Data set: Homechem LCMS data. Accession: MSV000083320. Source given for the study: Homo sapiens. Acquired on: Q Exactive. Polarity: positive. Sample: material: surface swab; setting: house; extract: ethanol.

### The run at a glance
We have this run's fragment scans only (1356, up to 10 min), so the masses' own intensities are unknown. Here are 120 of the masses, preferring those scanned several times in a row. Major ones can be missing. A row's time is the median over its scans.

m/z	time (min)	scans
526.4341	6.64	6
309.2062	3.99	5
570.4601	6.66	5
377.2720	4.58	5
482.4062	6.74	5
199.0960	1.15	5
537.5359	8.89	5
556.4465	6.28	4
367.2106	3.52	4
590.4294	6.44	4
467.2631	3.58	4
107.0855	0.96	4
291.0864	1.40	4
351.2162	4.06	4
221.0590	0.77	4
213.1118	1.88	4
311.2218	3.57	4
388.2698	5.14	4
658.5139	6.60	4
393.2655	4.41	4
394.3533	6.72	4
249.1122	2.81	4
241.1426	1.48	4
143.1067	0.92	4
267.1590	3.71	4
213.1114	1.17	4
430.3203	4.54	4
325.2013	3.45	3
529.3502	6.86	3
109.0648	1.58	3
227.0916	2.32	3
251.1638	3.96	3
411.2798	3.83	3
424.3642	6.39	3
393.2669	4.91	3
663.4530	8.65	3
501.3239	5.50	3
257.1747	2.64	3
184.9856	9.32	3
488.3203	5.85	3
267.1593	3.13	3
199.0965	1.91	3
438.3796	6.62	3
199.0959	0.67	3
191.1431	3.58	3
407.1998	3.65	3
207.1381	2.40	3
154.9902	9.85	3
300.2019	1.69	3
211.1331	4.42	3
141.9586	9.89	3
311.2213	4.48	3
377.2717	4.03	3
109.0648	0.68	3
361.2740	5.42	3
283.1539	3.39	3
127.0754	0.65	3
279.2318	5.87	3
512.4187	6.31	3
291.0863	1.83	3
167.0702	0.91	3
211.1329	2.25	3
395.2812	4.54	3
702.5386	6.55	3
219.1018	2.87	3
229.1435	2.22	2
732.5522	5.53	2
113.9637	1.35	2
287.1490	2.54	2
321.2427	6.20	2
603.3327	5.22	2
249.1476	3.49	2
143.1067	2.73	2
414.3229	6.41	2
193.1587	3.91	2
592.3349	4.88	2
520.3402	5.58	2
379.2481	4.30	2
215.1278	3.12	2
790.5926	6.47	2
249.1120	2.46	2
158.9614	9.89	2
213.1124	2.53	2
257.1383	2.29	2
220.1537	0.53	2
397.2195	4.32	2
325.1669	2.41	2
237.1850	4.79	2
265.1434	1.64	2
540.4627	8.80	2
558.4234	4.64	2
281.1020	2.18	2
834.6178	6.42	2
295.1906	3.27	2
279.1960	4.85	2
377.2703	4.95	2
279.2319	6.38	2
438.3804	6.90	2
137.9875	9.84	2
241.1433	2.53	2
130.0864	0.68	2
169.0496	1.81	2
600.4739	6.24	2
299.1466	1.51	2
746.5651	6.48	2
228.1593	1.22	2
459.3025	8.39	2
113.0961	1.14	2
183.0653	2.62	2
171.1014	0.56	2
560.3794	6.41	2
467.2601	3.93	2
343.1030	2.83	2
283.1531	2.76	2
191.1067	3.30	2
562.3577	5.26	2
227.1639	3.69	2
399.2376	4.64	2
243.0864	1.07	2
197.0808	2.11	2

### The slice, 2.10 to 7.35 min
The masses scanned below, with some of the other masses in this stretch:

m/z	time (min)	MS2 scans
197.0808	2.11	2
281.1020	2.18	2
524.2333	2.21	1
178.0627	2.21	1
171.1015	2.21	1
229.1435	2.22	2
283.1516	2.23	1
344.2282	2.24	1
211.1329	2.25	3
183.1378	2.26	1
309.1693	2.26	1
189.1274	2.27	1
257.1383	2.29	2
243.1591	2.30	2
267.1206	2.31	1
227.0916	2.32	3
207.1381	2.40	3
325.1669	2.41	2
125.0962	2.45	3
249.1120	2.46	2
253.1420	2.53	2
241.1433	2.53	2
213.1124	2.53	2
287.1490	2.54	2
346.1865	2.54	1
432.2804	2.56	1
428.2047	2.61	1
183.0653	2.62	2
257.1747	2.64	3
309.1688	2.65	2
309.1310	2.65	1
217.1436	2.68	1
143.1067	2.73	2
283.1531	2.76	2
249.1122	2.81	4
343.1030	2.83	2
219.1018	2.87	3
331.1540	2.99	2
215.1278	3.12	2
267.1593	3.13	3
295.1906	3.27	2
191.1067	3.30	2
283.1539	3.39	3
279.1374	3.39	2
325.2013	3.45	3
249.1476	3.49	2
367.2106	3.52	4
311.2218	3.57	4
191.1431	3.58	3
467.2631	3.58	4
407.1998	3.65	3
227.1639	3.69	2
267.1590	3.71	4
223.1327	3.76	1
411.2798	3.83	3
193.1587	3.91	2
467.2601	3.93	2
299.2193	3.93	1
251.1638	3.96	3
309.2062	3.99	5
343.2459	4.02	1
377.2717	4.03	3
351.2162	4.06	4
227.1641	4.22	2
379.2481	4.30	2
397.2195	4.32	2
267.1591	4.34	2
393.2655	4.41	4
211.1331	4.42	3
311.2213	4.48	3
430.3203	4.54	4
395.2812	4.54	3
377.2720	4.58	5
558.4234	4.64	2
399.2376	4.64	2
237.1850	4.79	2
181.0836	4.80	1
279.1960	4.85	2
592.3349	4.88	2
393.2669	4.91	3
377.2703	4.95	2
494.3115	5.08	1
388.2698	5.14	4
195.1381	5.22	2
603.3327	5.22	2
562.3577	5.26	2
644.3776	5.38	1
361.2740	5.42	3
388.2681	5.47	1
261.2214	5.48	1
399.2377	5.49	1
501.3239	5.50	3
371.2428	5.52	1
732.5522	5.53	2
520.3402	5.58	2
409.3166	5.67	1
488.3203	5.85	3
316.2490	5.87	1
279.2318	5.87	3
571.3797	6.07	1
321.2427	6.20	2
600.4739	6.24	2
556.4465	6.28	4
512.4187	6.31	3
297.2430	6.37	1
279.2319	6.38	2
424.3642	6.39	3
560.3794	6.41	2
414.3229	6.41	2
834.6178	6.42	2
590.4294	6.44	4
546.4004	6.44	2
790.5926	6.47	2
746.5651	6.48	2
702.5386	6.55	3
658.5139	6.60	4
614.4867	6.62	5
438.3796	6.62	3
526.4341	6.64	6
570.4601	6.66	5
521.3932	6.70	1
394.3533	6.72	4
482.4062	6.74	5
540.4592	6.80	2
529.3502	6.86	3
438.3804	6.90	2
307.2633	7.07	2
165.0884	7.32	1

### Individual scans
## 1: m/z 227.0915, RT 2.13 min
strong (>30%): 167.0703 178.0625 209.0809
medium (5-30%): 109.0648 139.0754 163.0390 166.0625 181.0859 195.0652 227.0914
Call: Ion formula C11H15O5+; adduct and structure open. Confidence 1.00.
Fragment ions:
109.0648 = C7H9O+
139.0754 = C8H11O2+ loss of C3H4O3
163.0390 = C9H7O3+
166.0625 = C9H10O3+•
167.0703 = C9H11O3+ loss of C2H4O2
178.0625 = C10H10O3+•
181.0859 = C10H13O3+ loss of CH2O2
195.0652 = C10H11O4+ loss of CH4O
209.0809 = C11H13O4+ loss of H2O
227.0914 = precursor

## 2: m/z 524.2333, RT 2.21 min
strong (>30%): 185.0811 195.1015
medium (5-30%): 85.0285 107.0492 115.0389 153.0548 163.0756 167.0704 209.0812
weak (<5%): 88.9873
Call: Ion C22H38NO13+, likely [M+NH4]+ of C22H34O13; structure open. Confidence 0.99.
Fragment ions:
85.0285 = C4H5O2+
88.9873 = C2HO4+
107.0492 = C7H7O+
115.0389 = C5H7O3+
153.0548 = C8H9O3+
163.0756 = C10H11O2+
167.0704 = C9H11O3+
185.0811 = C9H13O4+
195.1015 = C11H15O3+
209.0812 = C11H13O4+

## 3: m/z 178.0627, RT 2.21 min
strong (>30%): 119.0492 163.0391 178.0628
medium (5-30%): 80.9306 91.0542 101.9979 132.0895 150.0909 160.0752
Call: Likely calcium adduct ion: CaC4H14N2O3+. Confidence 0.57.

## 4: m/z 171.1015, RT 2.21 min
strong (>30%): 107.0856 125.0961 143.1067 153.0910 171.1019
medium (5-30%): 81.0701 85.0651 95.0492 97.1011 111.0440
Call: Ion formula C9H15O3+; adduct and structure open. Confidence 1.00.
Fragment ions:
81.0701 = C6H9+ loss of C3H6O3
85.0651 = C5H9O+ loss of C4H6O2
95.0492 = C6H7O+ loss of C3H8O2
97.1011 = C7H13+ loss of C2H2O3
107.0856 = C8H11+ loss of CH2O2 + H2O
111.0440 = C6H7O2+ loss of C3H8O
143.1067 = C8H15O2+ loss of CO
153.0910 = C9H13O2+ loss of H2O
171.1019 = precursor

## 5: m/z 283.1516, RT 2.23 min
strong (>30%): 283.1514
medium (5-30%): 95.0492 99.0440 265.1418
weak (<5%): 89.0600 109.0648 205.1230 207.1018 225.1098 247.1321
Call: Ion C13H24NaO5+, likely [M+Na]+ of C13H24O5; structure open. This scan alone may not settle the call. Confidence 0.83.
Fragment ions:
89.0600 = C4H9O2+
95.0492 = C6H7O+
99.0440 = C5H7O2+
109.0648 = C7H9O+
205.1230 = C13H17O2+
225.1098 = C10H18NaO4+ loss of C3H6O
265.1418 = C13H22NaO4+ loss of H2O
283.1514 = precursor

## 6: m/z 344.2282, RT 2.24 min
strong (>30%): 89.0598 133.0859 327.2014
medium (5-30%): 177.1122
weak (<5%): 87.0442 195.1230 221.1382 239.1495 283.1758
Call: C14H30O8, seen as [M+NH4]+; assigned to heptaethylene glycol, OCCOCCOCCOCCOCCOCCOCCO. Confidence 0.96. Class: Organooxygen compounds.
Fragment ions:
89.0598 = C4H9O2+ from *CCOCCO
133.0859 = C6H13O3+ from *CCOCCOCCO
177.1122 = C8H17O4+ from *CCOCCOCCOCCO
327.2014 = C14H31O8+ loss of NH3
Possible structures for C14H30O8 [M+NH4]+ (probability):
heptaethylene glycol, OCCOCCOCCOCCOCCOCCOCCO, p=0.96
something else, p=0.04

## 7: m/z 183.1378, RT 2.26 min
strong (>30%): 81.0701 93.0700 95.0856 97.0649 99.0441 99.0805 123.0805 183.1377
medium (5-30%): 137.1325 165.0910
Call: Ion formula C11H19O2+; adduct and structure open. Confidence 1.00.
Fragment ions:
81.0701 = C6H9+
93.0700 = C7H9+ loss of C4H10O2
95.0856 = C7H11+ loss of C4H8O2
97.0649 = C6H9O+ loss of C5H10O
99.0441 = C5H7O2+ loss of C6H12
99.0805 = C6H11O+ loss of C5H8O
137.1325 = C10H17+ loss of CH2O2
183.1377 = precursor

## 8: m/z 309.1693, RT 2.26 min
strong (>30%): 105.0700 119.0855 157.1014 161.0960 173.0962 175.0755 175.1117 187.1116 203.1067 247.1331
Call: Ion C17H25O5+, likely [M+H]+ of C17H24O5; structure open. Confidence 0.77.
Fragment ions:
105.0700 = C8H9+
119.0855 = C9H11+
157.1014 = C12H13+
161.0960 = C11H13O+
173.0962 = C12H13O+
175.0755 = C11H11O2+
175.1117 = C12H15O+
187.1116 = C13H15O+
203.1067 = C13H15O2+
247.1331 = C15H19O3+ loss of C2H6O2

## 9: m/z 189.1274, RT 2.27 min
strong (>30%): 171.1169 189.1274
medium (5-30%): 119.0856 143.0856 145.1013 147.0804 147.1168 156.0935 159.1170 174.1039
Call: Ion formula C13H17O+; adduct and structure open. Confidence 1.00.
Fragment ions:
119.0856 = C9H11+ loss of C4H6O
143.0856 = C11H11+ loss of C2H6O
145.1013 = C11H13+ loss of C2H4O
147.0804 = C10H11O+ loss of C3H6
147.1168 = C11H15+ loss of C2H2O
156.0935 = C12H12+•
159.1170 = C12H15+ loss of CH2O
171.1169 = C13H15+ loss of H2O
174.1039 = C12H14O+•
189.1274 = precursor

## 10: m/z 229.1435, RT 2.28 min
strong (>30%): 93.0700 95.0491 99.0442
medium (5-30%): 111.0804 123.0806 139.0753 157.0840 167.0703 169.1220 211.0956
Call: Ion C12H21O4+, likely [M+H]+ of C12H20O4; structure open. Confidence 0.89.
Fragment ions:
93.0700 = C7H9+
95.0491 = C6H7O+
99.0442 = C5H7O2+
111.0804 = C7H11O+
139.0753 = C8H11O2+ loss of C4H10O2
167.0703 = C9H11O3+
169.1220 = C10H17O2+ loss of C2H4O2

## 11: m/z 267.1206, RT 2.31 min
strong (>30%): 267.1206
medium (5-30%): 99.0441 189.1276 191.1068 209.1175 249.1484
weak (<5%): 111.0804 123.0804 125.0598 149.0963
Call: Ion C12H20NaO5+, likely [M+Na]+ of C12H20O5; structure open. Confidence 0.87.
Fragment ions:
99.0441 = C5H7O2+
111.0804 = C7H11O+
125.0598 = C7H9O2+
149.0963 = C10H13O+
191.1068 = C12H15O2+
209.1175 = C12H17O3+
267.1206 = precursor

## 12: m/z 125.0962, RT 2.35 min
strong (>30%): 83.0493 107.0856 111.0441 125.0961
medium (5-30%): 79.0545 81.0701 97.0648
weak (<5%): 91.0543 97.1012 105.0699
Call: Ion C8H13O+, likely [M+H]+ of C8H12O; structure open. Confidence 0.79. Class: Organooxygen compounds.
Fragment ions:
79.0545 = C6H7+ loss of C2H6O
81.0701 = C6H9+ loss of C2H4O
83.0493 = C5H7O+ loss of C3H6
91.0543 = C7H7+
97.0648 = C6H9O+ loss of C2H4
97.1012 = C7H13+ loss of CO
107.0856 = C8H11+ loss of H2O
Possible structures for C8H12O [M+H]+ (probability):
2,4-dimethylcyclohex-2-en-1-one, CC1=CC(C)CCC1=O, p=0.03
3,4-dimethylcyclohex-2-en-1-one, CC1=CC(=O)CCC1C, p=0.03
1-(5-methylcyclopenten-1-yl)ethanone, CC(=O)C1=CCCC1C, p=0.03
2,3-Dimethyl-2-cyclohexen-1-one, CC1=C(C)C(=O)CCC1, p=0.03
something else, p=0.88

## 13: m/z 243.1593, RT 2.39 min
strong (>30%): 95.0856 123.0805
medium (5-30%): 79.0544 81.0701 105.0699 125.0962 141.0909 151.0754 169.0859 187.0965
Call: Ion C13H23O4+, likely [M+H]+ of C13H22O4; structure open. Confidence 0.88.
Fragment ions:
79.0544 = C6H7+
81.0701 = C6H9+
95.0856 = C7H11+
105.0699 = C8H9+
141.0909 = C8H13O2+
169.0859 = C9H13O3+ loss of C4H10O
187.0965 = C9H15O4+ loss of C4H8

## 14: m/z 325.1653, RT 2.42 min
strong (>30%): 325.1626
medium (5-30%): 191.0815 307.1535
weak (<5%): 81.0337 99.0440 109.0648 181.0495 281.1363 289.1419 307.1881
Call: Likely metal adduct ion. Confidence 0.65.

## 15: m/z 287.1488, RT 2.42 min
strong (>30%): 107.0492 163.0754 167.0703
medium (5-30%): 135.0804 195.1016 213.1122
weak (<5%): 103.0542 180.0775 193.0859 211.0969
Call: Tentatively COc1cc(CCCO)cc(OC)c1OC(CO)CO (C14H22O6, [M+H]+). Confidence 0.68. Class: Benzene and substituted derivatives.
Fragment ions:
107.0492 = C7H7O+
135.0804 = C9H11O+
167.0703 = C9H11O3+
193.0859 = C11H13O3+
195.1016 = C11H15O3+ loss of C3H8O3
211.0969 = C11H15O4+ loss of C3H8O2
213.1122 = C11H17O4+ loss of C3H6O2
Possible structures for C14H22O6 [M+H]+ (probability):
COc1cc(CCCO)cc(OC)c1OC(CO)CO, p=0.68
something else, p=0.32

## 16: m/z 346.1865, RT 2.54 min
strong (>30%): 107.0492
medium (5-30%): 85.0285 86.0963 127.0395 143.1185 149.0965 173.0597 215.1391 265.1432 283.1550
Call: Tentatively Rhododendrin, CC(CCc1ccc(O)cc1)OC1OC(CO)C(O)C(O)C1O or a related isomer (C16H24O7, [M+NH4]+). Confidence 0.58.
Fragment ions:
85.0285 = C4H5O2+
107.0492 = C7H7O+
127.0395 = C6H7O3+
149.0965 = C10H13O+
173.0597 = C11H9O2+
265.1432 = C15H21O4+
283.1550 = C15H23O5+ loss of CH5NO2

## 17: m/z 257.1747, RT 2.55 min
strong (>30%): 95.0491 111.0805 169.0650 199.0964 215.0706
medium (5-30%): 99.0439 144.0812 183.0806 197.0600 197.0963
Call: Ion formula C14H25O4+; adduct and structure open. This scan alone may not settle the call. Confidence 0.92.
Fragment ions:
95.0491 = C6H7O+
99.0439 = C5H7O2+
111.0805 = C7H11O+
199.0964 = C10H15O4+ loss of C4H10

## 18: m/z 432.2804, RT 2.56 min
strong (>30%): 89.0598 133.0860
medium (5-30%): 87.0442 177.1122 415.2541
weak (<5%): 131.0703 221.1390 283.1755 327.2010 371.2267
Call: [M+NH4]+ of C18H38O10, probably Nonaethylene glycol, OCCOCCOCCOCCOCCOCCOCCOCCOCCO. Confidence 0.88. Class: Organooxygen compounds.
Fragment ions:
87.0442 = C4H7O2+
89.0598 = C4H9O2+ from *CCOCCO
133.0860 = C6H13O3+ from *CCOCCOCCO
177.1122 = C8H17O4+ from *CCOCCOCCOCCO
415.2541 = C18H39O10+ loss of NH3
Possible structures for C18H38O10 [M+NH4]+ (probability):
Nonaethylene glycol, OCCOCCOCCOCCOCCOCCOCCOCCOCCO, p=0.88
something else, p=0.12

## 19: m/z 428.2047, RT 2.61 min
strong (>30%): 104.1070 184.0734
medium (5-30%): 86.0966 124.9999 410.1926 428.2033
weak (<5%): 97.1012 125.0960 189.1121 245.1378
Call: Probably LPC 9:1;O2, C17H34NO9P, as [M+H]+. Confidence 0.78.
Fragment ions:
86.0966 = C5H12N+
104.1070 = C5H14NO+
124.9999 = C2H6O4P+
184.0734 = C5H15NO4P+
410.1926 = C17H33NO8P+ loss of H2O
428.2033 = precursor

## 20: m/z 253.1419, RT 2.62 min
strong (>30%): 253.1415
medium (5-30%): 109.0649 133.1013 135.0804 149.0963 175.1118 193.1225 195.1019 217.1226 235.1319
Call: Best ion formula, uncertain: C12H22NaO4+. This spectrum alone may not be enough to confirm it. Confidence 0.60.
Fragment ions:
109.0649 = C7H9O+
133.1013 = C10H13+
135.0804 = C9H11O+
149.0963 = C10H13O+
175.1118 = C12H15O+
193.1225 = C12H17O2+
253.1415 = precursor

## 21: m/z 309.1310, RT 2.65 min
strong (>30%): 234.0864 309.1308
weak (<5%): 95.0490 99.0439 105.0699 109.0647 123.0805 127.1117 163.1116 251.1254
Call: Tentatively COc1cc(CCCO)cc(OC)c1OC(CO)CO (C14H22O6, [M+Na]+). Confidence 0.52. Class: Benzene and substituted derivatives.
Fragment ions:
95.0490 = C6H7O+
99.0439 = C5H7O2+
105.0699 = C8H9+
109.0647 = C7H9O+
127.1117 = C8H15O+
163.1116 = C11H15O+
234.0864 = C11H15NaO4+•
251.1254 = C12H20NaO4+ loss of C2H2O2
309.1308 = precursor
Possible structures for C14H22O6 [M+Na]+ (probability):
COc1cc(CCCO)cc(OC)c1OC(CO)CO, p=0.52
something else, p=0.48

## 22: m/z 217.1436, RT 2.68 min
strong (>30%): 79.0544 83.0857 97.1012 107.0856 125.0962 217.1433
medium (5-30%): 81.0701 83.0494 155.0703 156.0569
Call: A weak lead: MG 8:0;O, C11H22O5, [M+H-H2O]+. Confidence 0.70.
Fragment ions:
79.0544 = C6H7+
81.0701 = C6H9+
83.0494 = C5H7O+
83.0857 = C6H11+
97.1012 = C7H13+
107.0856 = C8H11+
155.0703 = C8H11O3+
217.1433 = precursor

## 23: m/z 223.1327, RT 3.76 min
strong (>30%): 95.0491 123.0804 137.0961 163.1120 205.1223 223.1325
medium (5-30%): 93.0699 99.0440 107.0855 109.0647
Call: Ion formula C13H19O3+; adduct and structure open. Confidence 1.00.
Fragment ions:
93.0699 = C7H9+
95.0491 = C6H7O+
99.0440 = C5H7O2+
107.0855 = C8H11+
109.0647 = C7H9O+
137.0961 = C9H13O+ loss of C4H6O2
163.1120 = C11H15O+ loss of C2H4O2
205.1223 = C13H17O2+ loss of H2O
223.1325 = precursor

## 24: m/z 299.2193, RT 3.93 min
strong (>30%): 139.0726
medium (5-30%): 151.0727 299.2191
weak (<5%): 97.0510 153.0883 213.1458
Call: Ion C13H27N6O2+, likely [M+H]+ of C13H26N6O2; structure open. Confidence 0.98. Class: Triazines.
Possible structures for C13H26N6O2 [M+H]+ (probability):
2-N,4-N-bis(butoxymethyl)-1,3,5-triazine-2,4,6-triamine, CCCCOCNc1nc(N)nc(NCOCCCC)n1, p=0.42
2-N,2-N-bis(butoxymethyl)-1,3,5-triazine-2,4,6-triamine, CCCCOCN(COCCCC)c1nc(N)nc(N)n1, p=0.22
something else, p=0.36

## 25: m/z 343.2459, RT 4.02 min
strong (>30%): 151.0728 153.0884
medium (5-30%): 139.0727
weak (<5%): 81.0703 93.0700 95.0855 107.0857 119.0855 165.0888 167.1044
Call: Candidate ion formulas, none certain: C17H36NaO5+ 0.09.

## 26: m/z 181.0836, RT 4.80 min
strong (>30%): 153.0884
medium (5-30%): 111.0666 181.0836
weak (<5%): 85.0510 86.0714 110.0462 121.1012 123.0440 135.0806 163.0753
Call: Ion C6H9N6O+, likely [M+H]+ of C6H8N6O; structure open. Confidence 0.74.
Fragment ions:
111.0666 = C4H7N4+ loss of C2H2N2O
181.0836 = precursor

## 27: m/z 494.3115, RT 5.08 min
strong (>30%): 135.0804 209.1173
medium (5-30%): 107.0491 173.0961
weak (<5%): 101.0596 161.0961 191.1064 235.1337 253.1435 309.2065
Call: Ion formula C27H44NO7+; adduct and structure open. Confidence 1.00. Class: Benzene and substituted derivatives.
Fragment ions:
107.0491 = C7H7O+
135.0804 = C9H11O+
173.0961 = C12H13O+
209.1173 = C12H17O3+

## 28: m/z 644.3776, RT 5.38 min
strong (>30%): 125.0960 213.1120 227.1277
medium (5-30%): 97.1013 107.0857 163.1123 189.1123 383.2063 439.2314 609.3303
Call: Fragments with one fitting formula: 163.1123 C11H15O+, 107.0857 C8H11+, 97.1013 C7H13+. Candidate ion formulas, none certain: C34H55NNaO9+ 0.17.

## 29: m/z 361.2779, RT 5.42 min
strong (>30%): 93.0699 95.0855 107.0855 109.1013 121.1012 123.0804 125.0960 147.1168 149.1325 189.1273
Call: Fragments with one fitting formula: 149.1325 C11H17+, 147.1168 C11H15+, 121.1012 C9H13+, 109.1013 C8H13+, 107.0855 C8H11+, 95.0855 C7H11+, 93.0699 C7H9+. Candidate ion formulas, none certain: C20H41O3S+ 0.38.

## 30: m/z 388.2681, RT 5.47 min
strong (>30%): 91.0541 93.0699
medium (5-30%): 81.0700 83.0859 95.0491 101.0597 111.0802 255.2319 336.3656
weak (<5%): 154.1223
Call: Ion formula C20H38NO6+; adduct and structure open. Confidence 0.91.
Fragment ions:
81.0700 = C6H9+
83.0859 = C6H11+
91.0541 = C7H7+
93.0699 = C7H9+
95.0491 = C6H7O+
101.0597 = C5H9O2+
111.0802 = C7H11O+
154.1223 = C9H16NO+
255.2319 = C16H31O2+

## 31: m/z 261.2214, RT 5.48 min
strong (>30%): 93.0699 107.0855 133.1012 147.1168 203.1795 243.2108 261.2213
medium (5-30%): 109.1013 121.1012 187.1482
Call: Ion formula C18H29O+; adduct and structure open. Confidence 1.00.
Fragment ions:
93.0699 = C7H9+
107.0855 = C8H11+
109.1013 = C8H13+
121.1012 = C9H13+
133.1012 = C10H13+
147.1168 = C11H15+
187.1482 = C14H19+ loss of C4H10O
203.1795 = C15H23+ loss of C3H6O
243.2108 = C18H27+ loss of H2O
261.2213 = precursor

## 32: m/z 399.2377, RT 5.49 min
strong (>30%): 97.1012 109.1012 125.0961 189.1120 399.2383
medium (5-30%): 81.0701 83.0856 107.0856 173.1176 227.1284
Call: Ion formula C21H35O7+; adduct and structure open. May be an in-source fragment. Confidence 0.94.
Fragment ions:
81.0701 = C6H9+
83.0856 = C6H11+
97.1012 = C7H13+
107.0856 = C8H11+
109.1012 = C8H13+
173.1176 = C9H17O3+
189.1120 = C9H17O4+
227.1284 = C12H19O4+
399.2383 = precursor

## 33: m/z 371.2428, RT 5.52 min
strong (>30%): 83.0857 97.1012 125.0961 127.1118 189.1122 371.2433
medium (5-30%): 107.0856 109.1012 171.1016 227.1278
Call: Best ion formula, uncertain: C20H35O6+. Confidence 0.88.
Fragment ions:
83.0857 = C6H11+
97.1012 = C7H13+
107.0856 = C8H11+
109.1012 = C8H13+
127.1118 = C8H15O+
171.1016 = C9H15O3+
189.1122 = C9H17O4+
227.1278 = C12H19O4+
371.2433 = precursor

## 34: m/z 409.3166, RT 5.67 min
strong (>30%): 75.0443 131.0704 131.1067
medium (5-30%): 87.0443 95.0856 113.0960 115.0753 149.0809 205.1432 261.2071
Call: Ion C21H45O7+, likely [M+H]+ of C21H44O7; structure open. Confidence 0.93. Class: Glycerolipids.
Fragment ions:
75.0443 = C3H7O2+
87.0443 = C4H7O2+
95.0856 = C7H11+
113.0960 = C7H13O+
115.0753 = C6H11O2+
131.0704 = C6H11O3+
131.1067 = C7H15O2+
149.0809 = C6H13O4+
205.1432 = C10H21O4+
261.2071 = C14H29O4+

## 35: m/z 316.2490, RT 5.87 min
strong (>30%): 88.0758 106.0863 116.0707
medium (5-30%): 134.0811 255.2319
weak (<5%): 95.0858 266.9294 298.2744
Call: Ion formula C17H34NO4+; adduct and structure open. Confidence 1.00.
Fragment ions:
88.0758 = C4H10NO+
106.0863 = C4H12NO2+
116.0707 = C5H10NO2+
134.0811 = C5H12NO3+
255.2319 = C16H31O2+ loss of CH3NO2

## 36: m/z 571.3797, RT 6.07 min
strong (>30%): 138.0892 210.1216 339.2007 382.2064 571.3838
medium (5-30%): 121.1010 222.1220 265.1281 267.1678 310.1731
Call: Fragments with one fitting formula: 121.1010 C9H13+.

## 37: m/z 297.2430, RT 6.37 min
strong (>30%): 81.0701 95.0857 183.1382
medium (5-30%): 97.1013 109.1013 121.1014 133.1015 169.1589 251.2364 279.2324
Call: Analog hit: FA 18:2 | [M+H-H2O]+ | delta +34.0055 | +H2O2. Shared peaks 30, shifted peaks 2. Ion formula C18H33O3+. The scaffold is a hypothesis.
Fragment ions:
81.0701 = C6H9+
95.0857 = C7H11+
97.1013 = C7H13+
109.1013 = C8H13+
121.1014 = C9H13+
133.1015 = C10H13+
183.1382 = C11H19O2+
279.2324 = C18H31O2+ loss of H2O

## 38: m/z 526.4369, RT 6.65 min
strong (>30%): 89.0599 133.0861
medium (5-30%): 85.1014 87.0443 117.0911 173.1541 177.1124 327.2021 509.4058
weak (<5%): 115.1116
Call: Fragments with one fitting formula: 173.1541 C10H21O2+, 133.0861 C6H13O3+, 117.0911 C6H13O2+, 89.0599 C4H9O2+, 87.0443 C4H7O2+, 85.1014 C6H13+.

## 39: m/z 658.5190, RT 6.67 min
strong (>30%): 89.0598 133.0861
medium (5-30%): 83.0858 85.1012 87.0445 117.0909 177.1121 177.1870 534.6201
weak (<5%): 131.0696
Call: Fragments with one fitting formula: 133.0861 C6H13O3+, 117.0909 C6H13O2+, 89.0598 C4H9O2+, 87.0445 C4H7O2+, 85.1012 C6H13+, 83.0858 C6H11+.

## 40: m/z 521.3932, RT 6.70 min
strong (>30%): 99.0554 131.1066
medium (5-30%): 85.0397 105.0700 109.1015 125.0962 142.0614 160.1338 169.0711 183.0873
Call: Fragments with one fitting formula: 160.1338 C8H18NO2+, 142.0614 C5H8N3O2+, 131.1066 C7H15O2+, 109.1015 C8H13+, 105.0700 C8H9+, 99.0554 C4H7N2O+, 85.0397 C3H5N2O+.

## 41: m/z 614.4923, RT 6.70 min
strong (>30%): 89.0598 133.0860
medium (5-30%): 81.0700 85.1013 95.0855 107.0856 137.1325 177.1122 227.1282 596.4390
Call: Fragments with one fitting formula: 137.1325 C10H17+, 133.0860 C6H13O3+, 107.0856 C8H11+, 95.0855 C7H11+, 89.0598 C4H9O2+, 85.1013 C6H13+, 81.0700 C6H9+.

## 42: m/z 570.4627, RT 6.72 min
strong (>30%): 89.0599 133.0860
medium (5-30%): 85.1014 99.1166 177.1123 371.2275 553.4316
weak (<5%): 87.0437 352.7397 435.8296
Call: Fragments with one fitting formula: 133.0860 C6H13O3+, 99.1166 C7H15+, 89.0599 C4H9O2+, 85.1014 C6H13+.

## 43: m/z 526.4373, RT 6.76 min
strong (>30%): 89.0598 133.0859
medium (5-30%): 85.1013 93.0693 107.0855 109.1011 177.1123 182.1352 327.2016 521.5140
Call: Fragments with one fitting formula: 133.0859 C6H13O3+, 109.1011 C8H13+, 107.0855 C8H11+, 89.0598 C4H9O2+, 85.1013 C6H13+.

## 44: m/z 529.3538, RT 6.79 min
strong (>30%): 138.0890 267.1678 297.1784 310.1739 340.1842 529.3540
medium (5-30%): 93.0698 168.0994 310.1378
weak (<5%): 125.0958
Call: Best ion formula, uncertain: C24H53N2O8S+. Another ion of the same compound would help confirm this. Confidence 0.56.
Fragment ions:
93.0698 = C7H9+
529.3540 = precursor

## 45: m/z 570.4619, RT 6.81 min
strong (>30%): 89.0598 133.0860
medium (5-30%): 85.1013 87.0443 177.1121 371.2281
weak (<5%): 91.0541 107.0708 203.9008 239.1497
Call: Fragments with one fitting formula: 133.0860 C6H13O3+, 89.0598 C4H9O2+, 87.0443 C4H7O2+, 85.1013 C6H13+.

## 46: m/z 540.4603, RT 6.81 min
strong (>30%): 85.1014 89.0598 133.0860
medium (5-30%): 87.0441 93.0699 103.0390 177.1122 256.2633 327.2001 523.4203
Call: Fragments with one fitting formula: 133.0860 C6H13O3+, 103.0390 C4H7O3+, 93.0699 C7H9+, 89.0598 C4H9O2+, 87.0441 C4H7O2+, 85.1014 C6H13+.

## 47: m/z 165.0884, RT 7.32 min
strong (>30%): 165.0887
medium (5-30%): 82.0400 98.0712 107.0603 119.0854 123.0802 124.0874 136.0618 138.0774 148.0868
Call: Best ion formula, uncertain: C6H9N6+.

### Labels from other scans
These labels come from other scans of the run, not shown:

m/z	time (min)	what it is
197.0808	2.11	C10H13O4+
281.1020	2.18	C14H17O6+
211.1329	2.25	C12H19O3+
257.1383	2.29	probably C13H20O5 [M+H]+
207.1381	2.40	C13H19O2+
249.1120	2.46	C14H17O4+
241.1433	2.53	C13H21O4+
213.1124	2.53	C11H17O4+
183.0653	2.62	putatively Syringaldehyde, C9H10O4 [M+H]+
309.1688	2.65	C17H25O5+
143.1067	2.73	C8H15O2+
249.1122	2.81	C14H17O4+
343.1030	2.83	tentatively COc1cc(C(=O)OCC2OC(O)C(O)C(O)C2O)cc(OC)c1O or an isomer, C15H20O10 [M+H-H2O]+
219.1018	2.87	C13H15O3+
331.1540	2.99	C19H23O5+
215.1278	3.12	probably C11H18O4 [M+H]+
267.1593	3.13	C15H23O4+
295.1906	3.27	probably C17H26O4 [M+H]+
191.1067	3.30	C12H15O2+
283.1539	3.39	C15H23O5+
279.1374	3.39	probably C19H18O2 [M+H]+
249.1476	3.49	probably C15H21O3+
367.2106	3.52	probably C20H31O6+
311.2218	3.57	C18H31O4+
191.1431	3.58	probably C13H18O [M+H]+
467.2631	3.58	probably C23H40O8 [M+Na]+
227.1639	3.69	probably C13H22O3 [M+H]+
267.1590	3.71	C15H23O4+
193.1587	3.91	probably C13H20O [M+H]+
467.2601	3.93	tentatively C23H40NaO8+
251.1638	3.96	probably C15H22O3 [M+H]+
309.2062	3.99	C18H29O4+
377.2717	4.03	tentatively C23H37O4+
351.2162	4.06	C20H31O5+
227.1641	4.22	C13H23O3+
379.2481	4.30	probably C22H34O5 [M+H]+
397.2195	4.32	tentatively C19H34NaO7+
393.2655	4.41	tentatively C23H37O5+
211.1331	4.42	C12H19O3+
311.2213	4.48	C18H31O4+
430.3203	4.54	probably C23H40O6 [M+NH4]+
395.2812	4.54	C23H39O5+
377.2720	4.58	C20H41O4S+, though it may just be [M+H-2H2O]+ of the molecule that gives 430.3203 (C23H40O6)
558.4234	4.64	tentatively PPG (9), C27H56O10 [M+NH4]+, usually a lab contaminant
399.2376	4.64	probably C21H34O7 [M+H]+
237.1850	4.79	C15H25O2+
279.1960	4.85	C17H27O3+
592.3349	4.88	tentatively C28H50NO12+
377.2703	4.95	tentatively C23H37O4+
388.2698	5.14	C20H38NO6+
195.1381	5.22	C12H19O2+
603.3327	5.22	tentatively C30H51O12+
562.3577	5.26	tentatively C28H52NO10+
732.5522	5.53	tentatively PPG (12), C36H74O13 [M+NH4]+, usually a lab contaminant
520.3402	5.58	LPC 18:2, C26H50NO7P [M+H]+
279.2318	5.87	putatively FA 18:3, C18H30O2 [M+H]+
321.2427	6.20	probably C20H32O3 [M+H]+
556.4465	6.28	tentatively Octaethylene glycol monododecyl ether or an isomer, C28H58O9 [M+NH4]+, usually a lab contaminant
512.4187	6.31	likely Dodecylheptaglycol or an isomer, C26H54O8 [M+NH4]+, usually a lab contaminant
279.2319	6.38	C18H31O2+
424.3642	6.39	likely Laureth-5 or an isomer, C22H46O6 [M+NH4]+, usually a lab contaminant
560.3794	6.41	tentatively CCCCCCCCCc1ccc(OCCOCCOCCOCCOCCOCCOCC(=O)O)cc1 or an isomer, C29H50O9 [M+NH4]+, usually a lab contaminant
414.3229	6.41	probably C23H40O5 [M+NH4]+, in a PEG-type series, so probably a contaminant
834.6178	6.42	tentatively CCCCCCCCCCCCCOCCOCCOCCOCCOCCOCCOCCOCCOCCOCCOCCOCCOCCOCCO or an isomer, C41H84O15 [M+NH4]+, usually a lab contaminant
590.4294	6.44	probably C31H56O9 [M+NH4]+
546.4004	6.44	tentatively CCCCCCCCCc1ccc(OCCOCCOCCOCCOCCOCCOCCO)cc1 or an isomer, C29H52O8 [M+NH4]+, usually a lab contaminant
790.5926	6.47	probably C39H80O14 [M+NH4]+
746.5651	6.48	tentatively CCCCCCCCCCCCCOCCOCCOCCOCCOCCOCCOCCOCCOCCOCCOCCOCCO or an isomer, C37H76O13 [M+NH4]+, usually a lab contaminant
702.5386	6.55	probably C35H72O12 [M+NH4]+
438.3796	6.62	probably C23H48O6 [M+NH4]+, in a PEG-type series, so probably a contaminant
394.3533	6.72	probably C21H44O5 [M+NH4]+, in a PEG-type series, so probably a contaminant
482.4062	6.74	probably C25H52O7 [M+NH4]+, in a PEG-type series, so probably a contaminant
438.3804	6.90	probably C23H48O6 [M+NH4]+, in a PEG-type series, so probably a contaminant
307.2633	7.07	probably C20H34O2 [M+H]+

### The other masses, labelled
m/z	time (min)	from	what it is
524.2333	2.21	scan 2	probably C22H34O13 [M+NH4]+
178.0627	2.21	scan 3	probably a calcium adduct ion
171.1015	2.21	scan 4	C9H15O3+
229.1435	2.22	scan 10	probably C12H20O4 [M+H]+
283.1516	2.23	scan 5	probably C13H24O5 [M+Na]+
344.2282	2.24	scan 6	heptaethylene glycol, C14H30O8 [M+NH4]+, usually a lab contaminant
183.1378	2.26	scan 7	C11H19O2+
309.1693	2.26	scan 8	probably C17H24O5 [M+H]+
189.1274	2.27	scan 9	C13H17O+
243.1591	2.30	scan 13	probably C13H22O4 [M+H]+
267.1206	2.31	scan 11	probably C12H20O5 [M+Na]+
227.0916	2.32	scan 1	C11H15O5+
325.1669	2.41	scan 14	probably a metal adduct ion
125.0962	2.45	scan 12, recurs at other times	probably C8H12O [M+H]+ (perhaps background, or a peak's tail)
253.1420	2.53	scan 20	tentatively C12H22NaO4+
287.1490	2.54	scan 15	tentatively COc1cc(CCCO)cc(OC)c1OC(CO)CO, C14H22O6 [M+H]+
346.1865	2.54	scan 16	tentatively Rhododendrin or an isomer, C16H24O7 [M+NH4]+
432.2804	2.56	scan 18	likely Nonaethylene glycol, C18H38O10 [M+NH4]+, usually a lab contaminant
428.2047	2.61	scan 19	likely LPC 9:1;O2, C17H34NO9P [M+H]+
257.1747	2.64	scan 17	probably C14H25O4+
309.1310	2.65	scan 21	tentatively COc1cc(CCCO)cc(OC)c1OC(CO)CO, C14H22O6 [M+Na]+
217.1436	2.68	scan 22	tentatively MG 8:0;O, C11H22O5 [M+H-H2O]+
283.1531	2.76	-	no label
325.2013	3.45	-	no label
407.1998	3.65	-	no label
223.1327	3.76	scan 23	C13H19O3+
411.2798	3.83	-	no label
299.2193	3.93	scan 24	probably C13H26N6O2 [M+H]+
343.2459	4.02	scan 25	no label
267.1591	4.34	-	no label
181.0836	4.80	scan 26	probably C6H8N6O [M+H]+
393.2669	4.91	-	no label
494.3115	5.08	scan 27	C27H44NO7+
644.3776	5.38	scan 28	no label
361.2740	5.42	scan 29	no label
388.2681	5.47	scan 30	C20H38NO6+
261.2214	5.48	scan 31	C18H29O+
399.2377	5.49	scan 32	C21H35O7+
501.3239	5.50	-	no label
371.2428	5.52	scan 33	tentatively C20H35O6+
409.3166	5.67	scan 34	probably C21H44O7 [M+H]+
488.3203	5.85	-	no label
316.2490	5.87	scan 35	C17H34NO4+
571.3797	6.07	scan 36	no label
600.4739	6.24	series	probably an ethoxylated polymer, in a series with steps of C2H4O
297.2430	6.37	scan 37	C18H33O3+
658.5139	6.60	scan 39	no label
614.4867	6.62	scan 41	no label
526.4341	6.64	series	probably an ethoxylated polymer, in a series with steps of C2H4O
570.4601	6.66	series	probably an ethoxylated polymer, in a series with steps of C2H4O
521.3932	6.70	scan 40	no label
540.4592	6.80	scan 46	no label
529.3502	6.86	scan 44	tentatively C24H53N2O8S+
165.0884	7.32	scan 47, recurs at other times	tentatively C6H9N6+ (perhaps background, or a peak's tail)